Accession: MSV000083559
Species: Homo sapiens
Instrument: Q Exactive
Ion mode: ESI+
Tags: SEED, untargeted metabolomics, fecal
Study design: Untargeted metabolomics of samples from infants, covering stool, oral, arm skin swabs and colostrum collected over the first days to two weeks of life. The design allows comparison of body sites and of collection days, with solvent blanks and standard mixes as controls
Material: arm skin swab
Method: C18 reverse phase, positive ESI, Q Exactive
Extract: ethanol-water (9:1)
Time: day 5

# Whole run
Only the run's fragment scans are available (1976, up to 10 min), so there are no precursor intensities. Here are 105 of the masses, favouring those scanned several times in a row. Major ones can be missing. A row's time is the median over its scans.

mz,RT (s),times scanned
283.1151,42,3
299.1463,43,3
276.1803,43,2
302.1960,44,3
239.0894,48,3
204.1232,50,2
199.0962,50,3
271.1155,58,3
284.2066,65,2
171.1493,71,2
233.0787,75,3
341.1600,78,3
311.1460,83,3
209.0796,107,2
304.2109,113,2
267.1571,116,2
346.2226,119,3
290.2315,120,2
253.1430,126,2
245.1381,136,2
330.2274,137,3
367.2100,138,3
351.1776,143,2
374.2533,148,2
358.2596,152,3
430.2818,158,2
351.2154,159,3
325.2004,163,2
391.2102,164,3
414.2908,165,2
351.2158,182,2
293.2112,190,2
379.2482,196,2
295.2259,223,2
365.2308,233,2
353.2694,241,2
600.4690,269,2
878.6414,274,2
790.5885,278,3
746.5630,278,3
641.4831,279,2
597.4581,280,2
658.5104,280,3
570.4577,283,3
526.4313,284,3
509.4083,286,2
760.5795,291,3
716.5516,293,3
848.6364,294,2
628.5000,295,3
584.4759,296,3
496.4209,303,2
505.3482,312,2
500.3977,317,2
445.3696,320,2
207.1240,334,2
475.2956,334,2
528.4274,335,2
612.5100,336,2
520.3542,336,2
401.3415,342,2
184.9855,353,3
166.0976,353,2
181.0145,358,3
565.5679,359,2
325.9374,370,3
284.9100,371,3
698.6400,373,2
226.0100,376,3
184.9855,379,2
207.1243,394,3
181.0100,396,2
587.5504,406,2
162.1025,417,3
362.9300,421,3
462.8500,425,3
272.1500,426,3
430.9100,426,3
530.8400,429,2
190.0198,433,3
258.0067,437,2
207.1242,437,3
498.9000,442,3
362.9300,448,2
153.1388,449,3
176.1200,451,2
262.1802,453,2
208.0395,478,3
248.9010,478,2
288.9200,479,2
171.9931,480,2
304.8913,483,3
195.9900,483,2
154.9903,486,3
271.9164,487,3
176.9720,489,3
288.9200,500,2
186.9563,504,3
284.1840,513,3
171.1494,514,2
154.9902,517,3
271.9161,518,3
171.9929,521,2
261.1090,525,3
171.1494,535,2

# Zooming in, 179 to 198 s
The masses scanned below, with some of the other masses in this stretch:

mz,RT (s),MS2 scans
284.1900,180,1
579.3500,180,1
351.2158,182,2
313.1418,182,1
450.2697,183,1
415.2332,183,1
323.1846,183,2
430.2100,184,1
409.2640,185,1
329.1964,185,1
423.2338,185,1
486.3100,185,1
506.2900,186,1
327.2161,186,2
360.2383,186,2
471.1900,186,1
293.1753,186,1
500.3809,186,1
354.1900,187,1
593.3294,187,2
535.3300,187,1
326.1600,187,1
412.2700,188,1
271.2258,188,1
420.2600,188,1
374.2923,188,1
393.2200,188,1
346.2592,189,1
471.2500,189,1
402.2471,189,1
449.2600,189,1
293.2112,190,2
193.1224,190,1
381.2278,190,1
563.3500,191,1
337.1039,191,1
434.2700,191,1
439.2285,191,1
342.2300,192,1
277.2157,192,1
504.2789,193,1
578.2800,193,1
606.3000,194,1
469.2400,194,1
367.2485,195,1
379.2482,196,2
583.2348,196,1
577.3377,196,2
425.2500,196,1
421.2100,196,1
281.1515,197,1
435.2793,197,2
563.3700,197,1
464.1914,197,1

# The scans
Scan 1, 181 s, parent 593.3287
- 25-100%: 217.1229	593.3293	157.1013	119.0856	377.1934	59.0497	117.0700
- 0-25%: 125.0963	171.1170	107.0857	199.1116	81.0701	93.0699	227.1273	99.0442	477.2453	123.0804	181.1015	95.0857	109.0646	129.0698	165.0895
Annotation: Fragments with one fitting formula: 171.1170 C13H15+, 157.1013 C12H13+, 119.0856 C9H11+, 117.0700 C9H9+, 59.0497 C3H7O+. Tentative formulas, best first: C32H49O10+ 0.14. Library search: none.

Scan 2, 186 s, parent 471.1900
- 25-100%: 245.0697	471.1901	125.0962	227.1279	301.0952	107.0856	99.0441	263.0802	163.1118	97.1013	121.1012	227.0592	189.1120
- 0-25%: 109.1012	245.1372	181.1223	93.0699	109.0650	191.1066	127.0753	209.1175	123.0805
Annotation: Fragments with one fitting formula: 121.1012 C9H13+, 109.1012 C8H13+, 107.0856 C8H11+, 97.1013 C7H13+, 93.0699 C7H9+. No confident formula. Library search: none.

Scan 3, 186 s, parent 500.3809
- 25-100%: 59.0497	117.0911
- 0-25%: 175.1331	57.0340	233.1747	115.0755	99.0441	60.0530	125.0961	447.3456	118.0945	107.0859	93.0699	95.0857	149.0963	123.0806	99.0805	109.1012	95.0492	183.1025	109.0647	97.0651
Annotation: Likely PPG (8), CC(O)COC(C)COC(C)COC(C)COC(C)COC(C)COC(C)COC(C)CO (C24H50O9, [M+NH4]+). Class: Organooxygen compounds.
Ranked candidates for C24H50O9 [M+NH4]+:
- PPG (8), CC(O)COC(C)COC(C)COC(C)COC(C)COC(C)COC(C)COC(C)CO 0.70
- CC(O)COC(C)COC(C)COC(C)COCC(C)OCC(C)OCC(C)OCC(C)O 0.06
- not listed 0.24

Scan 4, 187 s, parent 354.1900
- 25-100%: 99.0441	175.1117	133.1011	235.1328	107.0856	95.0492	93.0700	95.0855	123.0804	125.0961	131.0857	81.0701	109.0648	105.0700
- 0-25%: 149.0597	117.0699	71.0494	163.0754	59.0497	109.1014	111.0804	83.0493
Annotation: Fragments with one fitting formula: 133.1011 C10H13+, 131.0857 C10H11+, 107.0856 C8H11+, 95.0855 C7H11+, 93.0700 C7H9+. Tentative formulas, best first: C18H28NO6+ 0.65. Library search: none. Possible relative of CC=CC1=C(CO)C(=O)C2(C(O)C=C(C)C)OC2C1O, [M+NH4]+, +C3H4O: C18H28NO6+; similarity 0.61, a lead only.

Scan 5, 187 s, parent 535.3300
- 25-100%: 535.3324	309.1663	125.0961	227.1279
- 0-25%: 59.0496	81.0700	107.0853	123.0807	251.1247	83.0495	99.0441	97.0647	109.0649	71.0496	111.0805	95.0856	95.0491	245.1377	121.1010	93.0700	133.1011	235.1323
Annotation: Fragments with one fitting formula: 121.1010 C9H13+, 107.0853 C8H11+, 95.0856 C7H11+, 81.0700 C6H9+, 59.0496 C3H7O+. No confident formula. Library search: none.

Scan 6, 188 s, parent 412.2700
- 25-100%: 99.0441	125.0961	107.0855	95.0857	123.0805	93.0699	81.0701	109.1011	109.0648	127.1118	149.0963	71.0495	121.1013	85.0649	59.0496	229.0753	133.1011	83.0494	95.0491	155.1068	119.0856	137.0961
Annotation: Fragments with one fitting formula: 109.1011 C8H13+, 107.0855 C8H11+, 95.0857 C7H11+, 93.0699 C7H9+, 81.0701 C6H9+. Tentative formulas, best first: C22H38NO6+ 0.62. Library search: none.

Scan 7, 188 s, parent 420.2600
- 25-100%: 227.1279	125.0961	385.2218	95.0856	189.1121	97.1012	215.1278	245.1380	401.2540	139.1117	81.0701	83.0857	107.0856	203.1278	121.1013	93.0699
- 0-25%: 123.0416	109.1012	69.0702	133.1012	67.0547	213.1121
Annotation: Losses from the precursor: H2O + NH3 to 385.2218. Ion formula probably C20H38NO8+.

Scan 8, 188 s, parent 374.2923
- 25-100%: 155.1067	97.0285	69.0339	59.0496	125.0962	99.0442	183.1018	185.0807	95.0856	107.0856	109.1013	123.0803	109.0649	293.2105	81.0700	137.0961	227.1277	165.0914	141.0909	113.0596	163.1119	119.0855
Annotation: Ion formula probably C20H40NO5+.

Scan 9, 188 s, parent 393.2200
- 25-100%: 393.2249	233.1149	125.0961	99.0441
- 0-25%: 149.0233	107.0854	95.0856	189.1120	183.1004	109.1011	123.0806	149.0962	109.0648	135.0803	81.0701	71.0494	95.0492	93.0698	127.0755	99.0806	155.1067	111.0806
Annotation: Fragments with one fitting formula: 109.1011 C8H13+, 107.0854 C8H11+, 95.0856 C7H11+, 93.0698 C7H9+, 81.0701 C6H9+. No confident formula. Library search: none.

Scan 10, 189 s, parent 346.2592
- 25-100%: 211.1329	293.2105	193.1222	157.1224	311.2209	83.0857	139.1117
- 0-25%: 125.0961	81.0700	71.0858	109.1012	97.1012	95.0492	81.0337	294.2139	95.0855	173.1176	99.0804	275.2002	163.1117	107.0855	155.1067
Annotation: Losses from the precursor: H2O + NH3 to 311.2209. C18H36NO5+; most likely C18H32O5 as [M+NH4]+. No structure assigned.

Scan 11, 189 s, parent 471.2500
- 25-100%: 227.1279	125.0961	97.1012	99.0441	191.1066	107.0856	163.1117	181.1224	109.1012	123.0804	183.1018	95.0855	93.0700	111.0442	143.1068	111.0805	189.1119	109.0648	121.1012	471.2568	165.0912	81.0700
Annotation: Fragments with one fitting formula: 109.1012 C8H13+, 107.0856 C8H11+, 97.1012 C7H13+, 95.0855 C7H11+, 93.0700 C7H9+. Tentative formulas, best first: C24H40O7P+ 0.25. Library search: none.

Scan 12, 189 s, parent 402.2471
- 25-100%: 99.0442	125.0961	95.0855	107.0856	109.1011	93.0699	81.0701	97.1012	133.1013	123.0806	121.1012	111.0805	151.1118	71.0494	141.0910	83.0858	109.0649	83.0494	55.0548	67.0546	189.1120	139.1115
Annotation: Ion formula probably C20H36NO7+. Another ion of the same compound would help confirm this.

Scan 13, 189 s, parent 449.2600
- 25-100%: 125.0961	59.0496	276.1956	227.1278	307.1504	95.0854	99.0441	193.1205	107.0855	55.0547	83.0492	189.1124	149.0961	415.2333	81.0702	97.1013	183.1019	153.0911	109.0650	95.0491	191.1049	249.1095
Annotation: Fragments with one fitting formula: 107.0855 C8H11+, 95.0854 C7H11+, 81.0702 C6H9+, 59.0496 C3H7O+, 55.0547 C4H7+. No confident formula. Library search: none.

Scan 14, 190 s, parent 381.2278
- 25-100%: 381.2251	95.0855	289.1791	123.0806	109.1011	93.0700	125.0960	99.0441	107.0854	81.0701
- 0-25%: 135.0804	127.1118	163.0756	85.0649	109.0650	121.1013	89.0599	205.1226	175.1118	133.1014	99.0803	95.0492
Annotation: Ion formula probably C21H33O6+.

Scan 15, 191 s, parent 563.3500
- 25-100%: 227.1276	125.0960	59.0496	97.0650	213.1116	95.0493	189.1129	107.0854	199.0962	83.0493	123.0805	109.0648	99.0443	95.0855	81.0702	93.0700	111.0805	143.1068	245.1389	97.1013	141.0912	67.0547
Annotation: Fragments with one fitting formula: 107.0854 C8H11+, 95.0855 C7H11+, 93.0700 C7H9+, 81.0702 C6H9+, 59.0496 C3H7O+. Tentative formulas, best first: C32H52O6P+ 0.37. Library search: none.

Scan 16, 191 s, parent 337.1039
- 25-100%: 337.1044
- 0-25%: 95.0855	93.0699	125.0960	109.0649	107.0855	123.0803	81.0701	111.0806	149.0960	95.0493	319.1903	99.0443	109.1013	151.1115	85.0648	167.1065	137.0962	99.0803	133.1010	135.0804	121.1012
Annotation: Ion formula probably C15H22KO6+. A better scan would help confirm this.

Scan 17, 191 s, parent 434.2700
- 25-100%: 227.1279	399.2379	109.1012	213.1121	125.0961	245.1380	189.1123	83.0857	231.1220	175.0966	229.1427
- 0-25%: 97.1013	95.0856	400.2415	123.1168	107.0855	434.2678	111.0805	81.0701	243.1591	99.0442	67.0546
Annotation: Fragments with one fitting formula: 123.1168 C9H15+, 109.1012 C8H13+, 97.1013 C7H13+, 95.0856 C7H11+, 83.0857 C6H11+. No confident formula. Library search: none.

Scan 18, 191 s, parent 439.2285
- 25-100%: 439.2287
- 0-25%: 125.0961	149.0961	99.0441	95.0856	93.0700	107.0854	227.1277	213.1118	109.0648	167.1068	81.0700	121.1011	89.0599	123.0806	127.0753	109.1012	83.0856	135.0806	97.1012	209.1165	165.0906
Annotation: C21H36NaO8+; most likely C21H36O8 as [M+Na]+. No structure assigned. A better scan would help confirm this.

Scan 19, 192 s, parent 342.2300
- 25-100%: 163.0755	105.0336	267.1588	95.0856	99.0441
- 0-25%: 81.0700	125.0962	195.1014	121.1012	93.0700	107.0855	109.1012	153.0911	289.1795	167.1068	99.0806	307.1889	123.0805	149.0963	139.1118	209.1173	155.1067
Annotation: Ion formula probably C18H32NO5+. A better scan would help confirm this.

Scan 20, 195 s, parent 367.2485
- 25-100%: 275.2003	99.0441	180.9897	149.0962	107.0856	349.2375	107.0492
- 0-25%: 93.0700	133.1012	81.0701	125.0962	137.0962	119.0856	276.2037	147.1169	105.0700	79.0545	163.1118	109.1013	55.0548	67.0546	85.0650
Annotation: Losses from the precursor: H2O to 349.2375. Tentatively the lipid MG 18:4;O (C21H34O5, [M+H]+).

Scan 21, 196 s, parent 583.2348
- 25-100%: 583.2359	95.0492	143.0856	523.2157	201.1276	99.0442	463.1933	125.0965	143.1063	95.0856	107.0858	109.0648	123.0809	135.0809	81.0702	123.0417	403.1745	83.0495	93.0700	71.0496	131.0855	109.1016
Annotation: Losses from the precursor: C2H4O2 to 523.2157, C6H12O6 to 403.1745. C26H40NaO13+; most likely C26H40O13 as [M+Na]+. No structure assigned. Another ion of the same compound would help confirm this.

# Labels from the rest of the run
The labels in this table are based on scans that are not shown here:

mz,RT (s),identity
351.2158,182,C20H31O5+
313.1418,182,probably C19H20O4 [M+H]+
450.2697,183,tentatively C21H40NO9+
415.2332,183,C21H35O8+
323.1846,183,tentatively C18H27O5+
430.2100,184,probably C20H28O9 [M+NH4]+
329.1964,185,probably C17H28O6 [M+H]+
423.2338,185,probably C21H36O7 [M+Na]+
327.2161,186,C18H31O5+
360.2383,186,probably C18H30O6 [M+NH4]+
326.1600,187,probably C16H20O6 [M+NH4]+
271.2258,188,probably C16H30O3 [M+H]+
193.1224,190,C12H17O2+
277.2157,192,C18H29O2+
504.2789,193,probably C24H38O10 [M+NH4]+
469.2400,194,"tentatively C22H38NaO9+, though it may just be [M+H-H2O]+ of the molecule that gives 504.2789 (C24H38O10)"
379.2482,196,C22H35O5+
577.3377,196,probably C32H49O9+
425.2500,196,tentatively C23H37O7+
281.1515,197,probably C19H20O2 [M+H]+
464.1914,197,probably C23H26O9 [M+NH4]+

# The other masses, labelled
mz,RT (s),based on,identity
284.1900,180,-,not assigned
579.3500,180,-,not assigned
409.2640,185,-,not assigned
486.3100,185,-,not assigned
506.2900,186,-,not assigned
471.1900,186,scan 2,not assigned
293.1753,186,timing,probably [M+H-2H2O]+ of the molecule that gives 329.1964 (C17H28O6)
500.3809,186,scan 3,"likely PPG (8), C24H50O9 [M+NH4]+, usually a lab contaminant"
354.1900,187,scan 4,not assigned
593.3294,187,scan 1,not assigned
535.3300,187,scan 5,not assigned
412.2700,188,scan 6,not assigned
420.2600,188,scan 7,tentatively C20H38NO8+
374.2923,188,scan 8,tentatively C20H40NO5+
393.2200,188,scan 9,not assigned
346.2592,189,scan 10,probably C18H32O5 [M+NH4]+
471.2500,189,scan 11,not assigned
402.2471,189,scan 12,tentatively C20H36NO7+
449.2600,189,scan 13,not assigned
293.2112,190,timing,probably [M+H-2H2O]+ of the molecule that gives 346.2592 (C18H32O5)
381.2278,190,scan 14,tentatively C21H33O6+
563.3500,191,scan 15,not assigned
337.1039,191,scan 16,tentatively C15H22KO6+
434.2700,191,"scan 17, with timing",probably [M+NH4]+ of the molecule that gives 439.2285 (C21H36O8)
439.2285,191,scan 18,probably C21H36O8 [M+Na]+
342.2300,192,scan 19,tentatively C18H32NO5+
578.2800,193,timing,probably [M+NH4]+ of the molecule that gives 583.2348 (C26H40O13)
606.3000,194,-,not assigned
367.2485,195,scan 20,"tentatively MG 18:4;O, C21H34O5 [M+H]+"
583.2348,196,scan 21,probably C26H40O13 [M+Na]+
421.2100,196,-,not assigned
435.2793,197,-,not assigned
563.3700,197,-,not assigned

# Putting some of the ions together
- At 185 s, 2 masses probably come from one molecule, C17H28O6: 329.1964 [M+H]+ and 293.1753 [M+H-2H2O]+.
- At 189 s, 2 masses probably come from one molecule, C18H32O5: 346.2592 [M+NH4]+ and 293.2112 [M+H-2H2O]+.
- At 191 s, 2 masses probably come from one molecule, C21H36O8: 439.2285 [M+Na]+ and 434.2700 [M+NH4]+.
- At 196 s, 2 masses probably come from one molecule, C26H40O13: 583.2348 [M+Na]+ and 578.2800 [M+NH4]+.